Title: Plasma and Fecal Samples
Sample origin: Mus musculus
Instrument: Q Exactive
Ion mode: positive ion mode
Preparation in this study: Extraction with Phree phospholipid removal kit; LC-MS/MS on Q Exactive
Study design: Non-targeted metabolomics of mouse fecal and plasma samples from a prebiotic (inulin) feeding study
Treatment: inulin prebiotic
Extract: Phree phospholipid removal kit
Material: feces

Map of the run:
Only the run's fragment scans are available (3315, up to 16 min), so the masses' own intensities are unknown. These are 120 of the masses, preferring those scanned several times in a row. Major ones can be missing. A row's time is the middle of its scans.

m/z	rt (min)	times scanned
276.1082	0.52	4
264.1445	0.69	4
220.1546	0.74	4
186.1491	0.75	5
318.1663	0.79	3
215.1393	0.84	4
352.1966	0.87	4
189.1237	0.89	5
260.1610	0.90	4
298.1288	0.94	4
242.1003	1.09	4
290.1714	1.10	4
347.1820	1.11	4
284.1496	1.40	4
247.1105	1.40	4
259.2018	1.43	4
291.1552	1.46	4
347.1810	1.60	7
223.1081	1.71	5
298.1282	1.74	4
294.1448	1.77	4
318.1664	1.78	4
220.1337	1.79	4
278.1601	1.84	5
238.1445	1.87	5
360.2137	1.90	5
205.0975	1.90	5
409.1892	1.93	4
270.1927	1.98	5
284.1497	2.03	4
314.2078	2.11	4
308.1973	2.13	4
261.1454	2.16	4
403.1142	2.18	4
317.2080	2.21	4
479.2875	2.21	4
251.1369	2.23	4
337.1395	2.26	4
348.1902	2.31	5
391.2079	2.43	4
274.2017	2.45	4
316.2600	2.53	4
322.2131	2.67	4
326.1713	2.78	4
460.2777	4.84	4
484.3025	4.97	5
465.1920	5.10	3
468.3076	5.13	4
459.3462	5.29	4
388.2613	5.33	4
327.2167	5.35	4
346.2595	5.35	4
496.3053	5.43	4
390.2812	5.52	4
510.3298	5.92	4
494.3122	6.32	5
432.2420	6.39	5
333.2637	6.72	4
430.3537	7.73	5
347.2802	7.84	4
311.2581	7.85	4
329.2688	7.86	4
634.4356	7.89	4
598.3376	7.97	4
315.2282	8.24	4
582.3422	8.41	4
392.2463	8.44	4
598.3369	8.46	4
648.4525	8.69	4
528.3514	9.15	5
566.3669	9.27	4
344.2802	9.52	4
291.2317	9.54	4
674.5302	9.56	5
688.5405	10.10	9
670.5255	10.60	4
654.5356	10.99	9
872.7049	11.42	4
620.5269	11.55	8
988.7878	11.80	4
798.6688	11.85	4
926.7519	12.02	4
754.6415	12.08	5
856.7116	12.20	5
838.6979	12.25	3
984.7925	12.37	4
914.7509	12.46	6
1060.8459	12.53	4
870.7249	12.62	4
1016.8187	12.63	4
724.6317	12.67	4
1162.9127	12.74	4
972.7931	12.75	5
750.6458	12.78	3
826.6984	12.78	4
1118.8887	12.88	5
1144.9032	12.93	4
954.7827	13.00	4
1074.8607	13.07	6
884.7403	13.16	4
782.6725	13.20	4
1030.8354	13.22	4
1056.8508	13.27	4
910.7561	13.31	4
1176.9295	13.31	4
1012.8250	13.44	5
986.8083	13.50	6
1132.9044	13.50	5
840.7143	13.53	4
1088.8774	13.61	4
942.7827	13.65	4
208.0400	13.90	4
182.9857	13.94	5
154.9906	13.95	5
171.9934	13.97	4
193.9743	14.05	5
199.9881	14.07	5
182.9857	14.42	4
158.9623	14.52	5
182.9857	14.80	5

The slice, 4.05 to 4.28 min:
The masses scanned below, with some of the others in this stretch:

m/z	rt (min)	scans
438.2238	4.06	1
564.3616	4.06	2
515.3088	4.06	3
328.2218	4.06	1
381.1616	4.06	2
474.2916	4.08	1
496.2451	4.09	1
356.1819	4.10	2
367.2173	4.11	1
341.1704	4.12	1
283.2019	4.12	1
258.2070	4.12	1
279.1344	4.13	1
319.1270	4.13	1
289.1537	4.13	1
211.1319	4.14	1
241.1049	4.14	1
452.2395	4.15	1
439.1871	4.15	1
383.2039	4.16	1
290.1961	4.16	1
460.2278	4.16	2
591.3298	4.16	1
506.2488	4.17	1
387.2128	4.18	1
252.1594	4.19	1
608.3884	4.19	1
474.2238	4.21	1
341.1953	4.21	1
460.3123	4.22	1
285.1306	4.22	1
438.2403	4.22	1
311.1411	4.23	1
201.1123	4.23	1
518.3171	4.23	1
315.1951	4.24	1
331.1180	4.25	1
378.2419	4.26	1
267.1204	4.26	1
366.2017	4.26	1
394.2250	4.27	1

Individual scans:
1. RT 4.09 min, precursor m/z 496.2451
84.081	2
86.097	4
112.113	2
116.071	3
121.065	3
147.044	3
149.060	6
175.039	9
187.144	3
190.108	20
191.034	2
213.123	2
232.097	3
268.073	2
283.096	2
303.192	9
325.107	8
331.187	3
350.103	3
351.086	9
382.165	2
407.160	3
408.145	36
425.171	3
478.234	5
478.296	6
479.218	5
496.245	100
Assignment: C27H34N3O6+; most likely C27H33N3O6 as [M+H]+. No structure assigned. A better scan would help confirm this.
Peaks:
- m/z 496.245 C27H34N3O6+ precursor
- m/z 479.218 C27H31N2O6+ (NH3 lost)
- m/z 478.234 C27H32N3O5+ (H2O lost)
- m/z 425.171 C23H25N2O6+ (C4H9N lost)
- m/z 408.145 C23H22NO6+ (C4H12N2 lost)
- m/z 407.160 C23H23N2O5+ (C4H11NO lost)
- m/z 382.165 C22H24NO5+
- m/z 351.086 C20H15O6+
- m/z 350.103 C20H16NO5+
- m/z 331.187 C15H27N2O6+
- m/z 325.107 C19H17O5+
- m/z 303.192 C14H27N2O5+
- m/z 283.096 C17H15O4+
- m/z 268.073 C14H10N3O3+
- m/z 232.097 C13H14NO3+
- m/z 213.123 C10H17N2O3+
- m/z 191.034 C10H7O4+
- m/z 190.108 C8H16NO4+
- m/z 187.144 C9H19N2O2+
- m/z 175.039 C10H7O3+
- m/z 149.060 C9H9O2+
- m/z 147.044 C9H7O2+
- m/z 121.065 C8H9O+
- m/z 116.071 C5H10NO2+
- m/z 112.113 C7H14N+
- m/z 86.097 C5H12N+
- m/z 84.081 C5H10N+
Possible structures for C27H33N3O6 [M+H]+ (probability):
- COc1ccc2cc1Oc1cc(cc(OC)c1O)C=CC(=O)NCCCCNCCCNC(=O)C=C2 0.06
- COc1cc2ccc1Oc1cc(cc(OC)c1O)C=CC(=O)NCCCCNCCCNC(=O)C=C2 (in silico) 0.04
- COc1c2ccc(c1OC)Oc1cc(ccc1O)C=CC(=O)NCCCNCCCCNC(=O)C=C2 0.03
- none of these 0.87

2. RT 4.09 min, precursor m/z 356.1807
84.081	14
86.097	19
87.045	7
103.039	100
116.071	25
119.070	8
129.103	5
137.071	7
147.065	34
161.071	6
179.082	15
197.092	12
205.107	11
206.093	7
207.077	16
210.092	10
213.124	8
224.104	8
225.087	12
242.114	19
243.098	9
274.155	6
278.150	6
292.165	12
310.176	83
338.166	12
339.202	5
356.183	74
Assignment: Best ion formula, uncertain: C16H26N3O6+.
Peaks:
- m/z 356.183 C16H26N3O6+ precursor
- m/z 310.176 C15H24N3O4+ (CH2O2 lost)
- m/z 292.165 C15H22N3O3+ (CH2O2 + H2O lost)
- m/z 278.150 C14H20N3O3+ (C2H6O3 lost)
- m/z 274.155 C15H20N3O2+
- m/z 243.098 C10H15N2O5+
- m/z 242.114 C10H16N3O4+
- m/z 225.087 C10H13N2O4+
- m/z 224.104 C10H14N3O3+
- m/z 213.124 C10H17N2O3+
- m/z 210.092 C14H12NO+
- m/z 207.077 C10H11N2O3+
- m/z 206.093 C10H12N3O2+
- m/z 205.107 C9H17O5+
- m/z 197.092 C9H13N2O3+
- m/z 179.082 C9H11N2O2+
- m/z 161.071 C9H9N2O+
- m/z 147.065 C6H11O4+
- m/z 137.071 C7H9N2O+
- m/z 129.103 C6H13N2O+
- m/z 119.070 C5H11O3+
- m/z 116.071 C5H10NO2+
- m/z 103.039 C4H7O3+
- m/z 87.045 C4H7O2+
- m/z 86.097 C5H12N+
- m/z 84.081 C5H10N+

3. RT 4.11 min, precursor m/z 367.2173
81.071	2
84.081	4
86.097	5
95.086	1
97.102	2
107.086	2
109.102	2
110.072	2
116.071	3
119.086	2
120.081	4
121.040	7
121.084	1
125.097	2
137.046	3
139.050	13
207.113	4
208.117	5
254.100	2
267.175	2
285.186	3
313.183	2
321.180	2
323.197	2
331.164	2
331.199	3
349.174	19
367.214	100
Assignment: Low-mass fragments fit 139.050 C6H7N2O2+, 137.046 C5H5N4O+, 125.097 C8H13O+, 120.081 C8H10N+, 119.086 C9H11+, 116.071 C5H10NO2+, 110.072 C5H8N3+, 109.102 C8H13+, 107.086 C8H11+, 97.102 C7H13+, 95.086 C7H11+, 86.097 C5H12N+, 84.081 C5H10N+, 81.071 C6H9+.

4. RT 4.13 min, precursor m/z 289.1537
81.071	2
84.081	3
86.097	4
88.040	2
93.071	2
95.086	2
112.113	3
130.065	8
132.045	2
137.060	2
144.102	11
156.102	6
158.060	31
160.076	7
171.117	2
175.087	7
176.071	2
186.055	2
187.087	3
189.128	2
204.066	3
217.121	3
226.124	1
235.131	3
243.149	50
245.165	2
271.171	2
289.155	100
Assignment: C16H21N2O3+; most likely C16H20N2O3 as [M+H]+. No structure assigned. Class: Carboxylic acids and derivatives.
Peaks:
- m/z 289.155 C16H21N2O3+ precursor
- m/z 245.165 C15H21N2O+ (CO2 lost)
- m/z 243.149 C15H19N2O+ (CH2O2 lost)
- m/z 204.066 C11H10NO3+ (C5H11N lost)
- m/z 187.087 C11H11N2O+
- m/z 175.087 C10H11N2O+
- m/z 160.076 C10H10NO+
- m/z 158.060 C10H8NO+
- m/z 156.102 C8H14NO2+
- m/z 144.102 C7H14NO2+
- m/z 137.060 C8H9O2+
- m/z 130.065 C9H8N+
- m/z 112.113 C7H14N+
- m/z 86.097 C5H12N+
- m/z 84.081 C5H10N+
- m/z 81.071 C6H9+

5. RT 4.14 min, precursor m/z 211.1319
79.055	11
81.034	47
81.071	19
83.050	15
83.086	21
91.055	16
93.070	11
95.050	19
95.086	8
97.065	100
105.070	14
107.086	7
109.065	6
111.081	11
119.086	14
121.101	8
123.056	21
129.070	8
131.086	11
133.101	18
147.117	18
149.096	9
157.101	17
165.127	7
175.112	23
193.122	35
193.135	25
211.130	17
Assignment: Precursor loses H2O to 193.122, 2 H2O to 175.112, 3 H2O to 157.101, CH2O2 + H2O to 147.117. Low-mass fragments fit 149.096 C10H13O+, 147.117 C11H15+, 133.101 C10H13+, 121.101 C9H13+, 119.086 C9H11+, 111.081 C7H11O+, 109.065 C7H9O+, 107.086 C8H11+, 105.070 C8H9+, 97.065 C6H9O+, 95.086 C7H11+, 95.050 C6H7O+, 93.070 C7H9+, 91.055 C7H7+, 83.086 C6H11+, 83.050 C5H7O+, 81.071 C6H9+, 81.034 C5H5O+, 79.055 C6H7+.

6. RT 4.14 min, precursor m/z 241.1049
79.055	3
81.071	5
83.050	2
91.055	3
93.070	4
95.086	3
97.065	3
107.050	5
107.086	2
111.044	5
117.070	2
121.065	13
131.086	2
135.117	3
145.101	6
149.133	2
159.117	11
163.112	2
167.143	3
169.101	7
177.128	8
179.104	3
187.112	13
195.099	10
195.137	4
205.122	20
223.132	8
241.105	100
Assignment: Best ion formula, uncertain: C10H18NaO5+. Another ion of the same compound would help confirm this.

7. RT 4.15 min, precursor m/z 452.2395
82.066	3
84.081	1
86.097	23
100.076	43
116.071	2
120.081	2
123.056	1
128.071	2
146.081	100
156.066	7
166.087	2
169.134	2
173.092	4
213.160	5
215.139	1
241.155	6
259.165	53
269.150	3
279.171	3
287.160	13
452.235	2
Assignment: C22H34N3O7+; most likely C22H33N3O7 as [M+H]+. No structure assigned. Class: Carboxylic acids and derivatives.
Peaks:
- m/z 452.235 C22H34N3O7+ precursor
- m/z 287.160 C13H23N2O5+
- m/z 259.165 C12H23N2O4+
- m/z 241.155 C12H21N2O3+
- m/z 213.160 C11H21N2O2+
- m/z 156.066 C7H10NO3+
- m/z 146.081 C6H12NO3+
- m/z 100.076 C5H10NO+
- m/z 86.097 C5H12N+

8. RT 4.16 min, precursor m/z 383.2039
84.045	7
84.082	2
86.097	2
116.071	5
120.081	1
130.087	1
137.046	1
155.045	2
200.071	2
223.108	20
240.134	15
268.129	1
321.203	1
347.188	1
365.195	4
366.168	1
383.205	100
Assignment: Precursor loses H2O to 365.195. Candidate ion formulas, none certain: C16H27N6O5+, score 0.59. Top candidate: [M+H]+ of C16H26N6O5. Under C16H27N6O5+: fragment formulas: 365.195 C16H25N6O4+, 268.129 C12H18N3O4+, 240.134 C11H18N3O3+, 223.108 C11H15N2O3+, 200.071 C12H10NO2+, 155.045 C6H7N2O3+, 116.071 C5H10NO2+, 86.097 C5H12N+, 84.082 C5H10N+, 84.045 C4H6NO+.

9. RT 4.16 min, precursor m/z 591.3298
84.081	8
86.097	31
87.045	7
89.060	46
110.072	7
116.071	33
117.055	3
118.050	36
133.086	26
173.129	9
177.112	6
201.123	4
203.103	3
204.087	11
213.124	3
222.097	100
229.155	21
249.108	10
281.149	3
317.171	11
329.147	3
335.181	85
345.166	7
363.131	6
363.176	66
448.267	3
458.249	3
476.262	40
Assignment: Low-mass fragments fit 173.129 C8H17N2O2+, 133.086 C6H13O3+, 118.050 C4H8NO3+, 116.071 C5H10NO2+, 110.072 C5H8N3+, 89.060 C4H9O2+, 87.045 C4H7O2+, 86.097 C5H12N+, 84.081 C5H10N+.

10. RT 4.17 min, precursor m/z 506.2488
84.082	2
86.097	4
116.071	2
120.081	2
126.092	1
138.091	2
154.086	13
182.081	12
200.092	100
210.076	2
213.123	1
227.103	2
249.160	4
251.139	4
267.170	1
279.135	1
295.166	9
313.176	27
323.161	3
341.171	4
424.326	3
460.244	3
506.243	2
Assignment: Best ion formula, uncertain: C25H36N3O8+. A better scan would help confirm this.
Peaks:
- m/z 341.171 C16H25N2O6+
- m/z 313.176 C15H25N2O5+
- m/z 295.166 C15H23N2O4+
- m/z 249.160 C14H21N2O2+
- m/z 200.092 C9H14NO4+
- m/z 182.081 C9H12NO3+
- m/z 154.086 C8H12NO2+
- m/z 86.097 C5H12N+

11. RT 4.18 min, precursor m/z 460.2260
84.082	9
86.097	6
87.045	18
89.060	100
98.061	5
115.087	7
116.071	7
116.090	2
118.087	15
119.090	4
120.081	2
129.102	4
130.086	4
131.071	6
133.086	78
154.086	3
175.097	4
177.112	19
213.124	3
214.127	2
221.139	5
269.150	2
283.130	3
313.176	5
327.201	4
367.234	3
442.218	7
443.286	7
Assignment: Low-mass fragments fit 133.086 C6H13O3+, 131.071 C6H11O3+, 118.087 C5H12NO2+, 116.071 C5H10NO2+, 115.087 C5H11N2O+, 89.060 C4H9O2+, 87.045 C4H7O2+, 86.097 C5H12N+, 84.082 C5H10N+.

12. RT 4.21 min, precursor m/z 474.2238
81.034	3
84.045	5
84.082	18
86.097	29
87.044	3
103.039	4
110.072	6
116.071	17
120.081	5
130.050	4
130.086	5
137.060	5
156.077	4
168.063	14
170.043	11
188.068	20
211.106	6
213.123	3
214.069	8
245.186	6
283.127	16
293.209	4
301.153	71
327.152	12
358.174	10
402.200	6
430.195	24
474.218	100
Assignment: Low-mass fragments fit 156.077 C6H10N3O2+, 130.050 C5H8NO3+, 120.081 C8H10N+, 116.071 C5H10NO2+, 110.072 C5H8N3+, 103.039 C4H7O3+, 86.097 C5H12N+, 84.082 C5H10N+.

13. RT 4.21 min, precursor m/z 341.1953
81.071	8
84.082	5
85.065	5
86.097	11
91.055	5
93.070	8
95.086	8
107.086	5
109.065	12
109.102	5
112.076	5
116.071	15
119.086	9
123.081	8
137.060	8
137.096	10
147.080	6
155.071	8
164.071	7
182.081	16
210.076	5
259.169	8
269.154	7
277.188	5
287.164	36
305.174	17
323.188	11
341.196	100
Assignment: Precursor loses 2 H2O to 305.174, 3 H2O to 287.164. Low-mass fragments fit 155.071 C8H11O3+, 137.096 C9H13O+, 123.081 C8H11O+, 119.086 C9H11+, 116.071 C5H10NO2+, 112.076 C6H10NO+, 109.102 C8H13+, 109.065 C7H9O+, 107.086 C8H11+, 95.086 C7H11+, 93.070 C7H9+, 91.055 C7H7+, 86.097 C5H12N+, 85.065 C5H9O+, 84.082 C5H10N+, 81.071 C6H9+.

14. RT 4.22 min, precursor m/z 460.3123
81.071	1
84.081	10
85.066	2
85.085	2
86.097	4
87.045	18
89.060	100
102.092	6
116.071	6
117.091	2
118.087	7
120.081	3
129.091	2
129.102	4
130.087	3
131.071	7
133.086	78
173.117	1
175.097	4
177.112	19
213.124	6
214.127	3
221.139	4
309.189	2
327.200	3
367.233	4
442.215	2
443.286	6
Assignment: C20H46NO10+; most likely C20H42O10 as [M+NH4]+. No structure assigned. Class: Organooxygen compounds.
Peaks:
- m/z 443.286 C20H43O10+ (NH3 lost)
- m/z 221.139 C10H21O5+
- m/z 177.112 C8H17O4+
- m/z 175.097 C8H15O4+
- m/z 133.086 C6H13O3+
- m/z 131.071 C6H11O3+
- m/z 89.060 C4H9O2+
- m/z 87.045 C4H7O2+
Possible structures for C20H42O10 [M+NH4]+ (probability):
- OCCOCCOCCOCCOCCCCOCCOCCOCCOCCO 0.48
- PEG-10EO, CCOCCOCCOCCOCCOCCOCCOCCOCCOCCO 0.08
- none of these 0.44

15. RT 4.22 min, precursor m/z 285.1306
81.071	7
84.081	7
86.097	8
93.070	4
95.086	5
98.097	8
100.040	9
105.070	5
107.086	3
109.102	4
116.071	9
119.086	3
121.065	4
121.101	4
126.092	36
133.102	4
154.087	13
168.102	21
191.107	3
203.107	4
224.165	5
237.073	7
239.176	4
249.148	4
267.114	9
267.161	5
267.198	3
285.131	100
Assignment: Low-mass fragments fit 154.087 C8H12NO2+, 133.102 C10H13+, 126.092 C7H12NO+, 121.101 C9H13+, 121.065 C8H9O+, 119.086 C9H11+, 116.071 C5H10NO2+, 109.102 C8H13+, 107.086 C8H11+, 105.070 C8H9+, 95.086 C7H11+, 93.070 C7H9+, 84.081 C5H10N+, 81.071 C6H9+.

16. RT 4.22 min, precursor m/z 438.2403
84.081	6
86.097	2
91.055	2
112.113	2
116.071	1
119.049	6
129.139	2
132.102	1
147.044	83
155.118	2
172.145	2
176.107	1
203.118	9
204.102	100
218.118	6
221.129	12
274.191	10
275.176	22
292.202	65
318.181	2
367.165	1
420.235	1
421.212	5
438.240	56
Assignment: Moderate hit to Dicoumaroyl Spermidine, O=C(C=Cc1ccc(O)cc1)NCCCCNCCCNC(=O)C=Cc1ccc(O)cc1; C25H31N3O4 as [M+H]+. The formula is firmer than the structure. Compound class: Benzene and substituted derivatives.
Peaks:
- m/z 438.240 C25H32N3O4+ precursor
- m/z 421.212 C25H29N2O4+ (NH3 lost)
- m/z 292.202 C16H26N3O2+
- m/z 275.176 C16H23N2O2+
- m/z 274.191 C16H24N3O+
- m/z 221.129 C12H17N2O2+
- m/z 204.102 C12H14NO2+
- m/z 203.118 C12H15N2O+
- m/z 172.145 C8H18N3O+
- m/z 147.044 C9H7O2+
- m/z 129.139 C7H17N2+
- m/z 119.049 C8H7O+

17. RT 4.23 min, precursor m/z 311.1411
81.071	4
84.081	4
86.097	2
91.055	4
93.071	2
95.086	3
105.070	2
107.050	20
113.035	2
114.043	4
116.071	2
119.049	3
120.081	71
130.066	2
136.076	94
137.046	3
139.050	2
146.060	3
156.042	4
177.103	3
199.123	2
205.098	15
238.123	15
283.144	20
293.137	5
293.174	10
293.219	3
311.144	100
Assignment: Low-mass fragments fit 136.076 C8H10NO+, 120.081 C8H10N+, 107.050 C7H7O+.

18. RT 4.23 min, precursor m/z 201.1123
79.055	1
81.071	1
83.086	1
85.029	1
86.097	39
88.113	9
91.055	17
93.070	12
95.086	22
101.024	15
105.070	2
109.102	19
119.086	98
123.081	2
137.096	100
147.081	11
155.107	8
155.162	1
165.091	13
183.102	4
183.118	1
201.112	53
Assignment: Precursor loses 2 H2O to 165.091, 3 H2O to 147.081, CH2O2 + H2O to 137.096. Low-mass fragments fit 137.096 C9H13O+, 109.102 C8H13+, 101.024 C4H5O3+, 95.086 C7H11+, 93.070 C7H9+.

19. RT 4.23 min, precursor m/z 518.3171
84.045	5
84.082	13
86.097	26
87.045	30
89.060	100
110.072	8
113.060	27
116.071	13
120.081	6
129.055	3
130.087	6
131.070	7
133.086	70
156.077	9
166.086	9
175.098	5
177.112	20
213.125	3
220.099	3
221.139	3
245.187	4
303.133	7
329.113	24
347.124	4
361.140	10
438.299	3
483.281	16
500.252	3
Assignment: Best ion formula, uncertain: C22H48NO12+.
Peaks:
- m/z 483.281 C22H43O11+ (H2O + NH3 lost)
- m/z 177.112 C8H17O4+
- m/z 175.098 C8H15O4+
- m/z 166.086 C9H12NO2+
- m/z 133.086 C6H13O3+
- m/z 131.070 C6H11O3+
- m/z 113.060 C6H9O2+
- m/z 89.060 C4H9O2+
- m/z 87.045 C4H7O2+

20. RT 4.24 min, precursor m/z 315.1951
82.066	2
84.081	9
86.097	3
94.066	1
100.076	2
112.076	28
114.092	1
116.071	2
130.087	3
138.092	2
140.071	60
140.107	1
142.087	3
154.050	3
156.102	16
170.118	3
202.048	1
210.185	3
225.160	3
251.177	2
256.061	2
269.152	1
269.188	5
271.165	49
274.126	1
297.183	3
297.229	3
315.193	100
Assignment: Low-mass fragments fit 112.076 C6H10NO+, 84.081 C5H10N+.

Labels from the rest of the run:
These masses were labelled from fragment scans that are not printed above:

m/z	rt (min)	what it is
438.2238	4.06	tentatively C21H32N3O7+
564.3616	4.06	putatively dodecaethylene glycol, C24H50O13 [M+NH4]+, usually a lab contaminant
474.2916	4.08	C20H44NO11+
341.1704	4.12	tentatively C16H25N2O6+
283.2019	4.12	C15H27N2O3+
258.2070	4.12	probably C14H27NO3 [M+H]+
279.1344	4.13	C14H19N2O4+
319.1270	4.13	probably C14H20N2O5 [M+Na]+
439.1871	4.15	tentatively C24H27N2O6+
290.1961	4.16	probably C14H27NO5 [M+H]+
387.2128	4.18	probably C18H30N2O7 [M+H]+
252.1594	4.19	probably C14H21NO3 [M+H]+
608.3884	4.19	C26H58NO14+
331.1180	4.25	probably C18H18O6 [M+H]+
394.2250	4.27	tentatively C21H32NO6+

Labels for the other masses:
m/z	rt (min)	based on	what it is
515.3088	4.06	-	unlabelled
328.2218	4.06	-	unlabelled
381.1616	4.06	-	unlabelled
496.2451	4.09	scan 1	probably C27H33N3O6 [M+H]+
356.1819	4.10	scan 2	tentatively C16H26N3O6+
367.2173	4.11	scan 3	unlabelled
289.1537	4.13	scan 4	probably C16H20N2O3 [M+H]+
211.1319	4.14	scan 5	unlabelled
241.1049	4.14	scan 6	tentatively C10H18NaO5+
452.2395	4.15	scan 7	probably C22H33N3O7 [M+H]+
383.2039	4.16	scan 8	unlabelled
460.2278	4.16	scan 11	unlabelled
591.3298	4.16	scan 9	unlabelled
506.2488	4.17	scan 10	tentatively C25H36N3O8+
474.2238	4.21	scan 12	unlabelled
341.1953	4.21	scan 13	unlabelled
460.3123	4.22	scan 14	probably C20H42O10 [M+NH4]+
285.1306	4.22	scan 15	unlabelled
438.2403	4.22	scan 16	tentatively Dicoumaroyl Spermidine or an isomer, C25H31N3O4 [M+H]+
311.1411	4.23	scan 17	unlabelled
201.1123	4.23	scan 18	unlabelled
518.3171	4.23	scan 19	tentatively C22H48NO12+
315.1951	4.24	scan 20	unlabelled
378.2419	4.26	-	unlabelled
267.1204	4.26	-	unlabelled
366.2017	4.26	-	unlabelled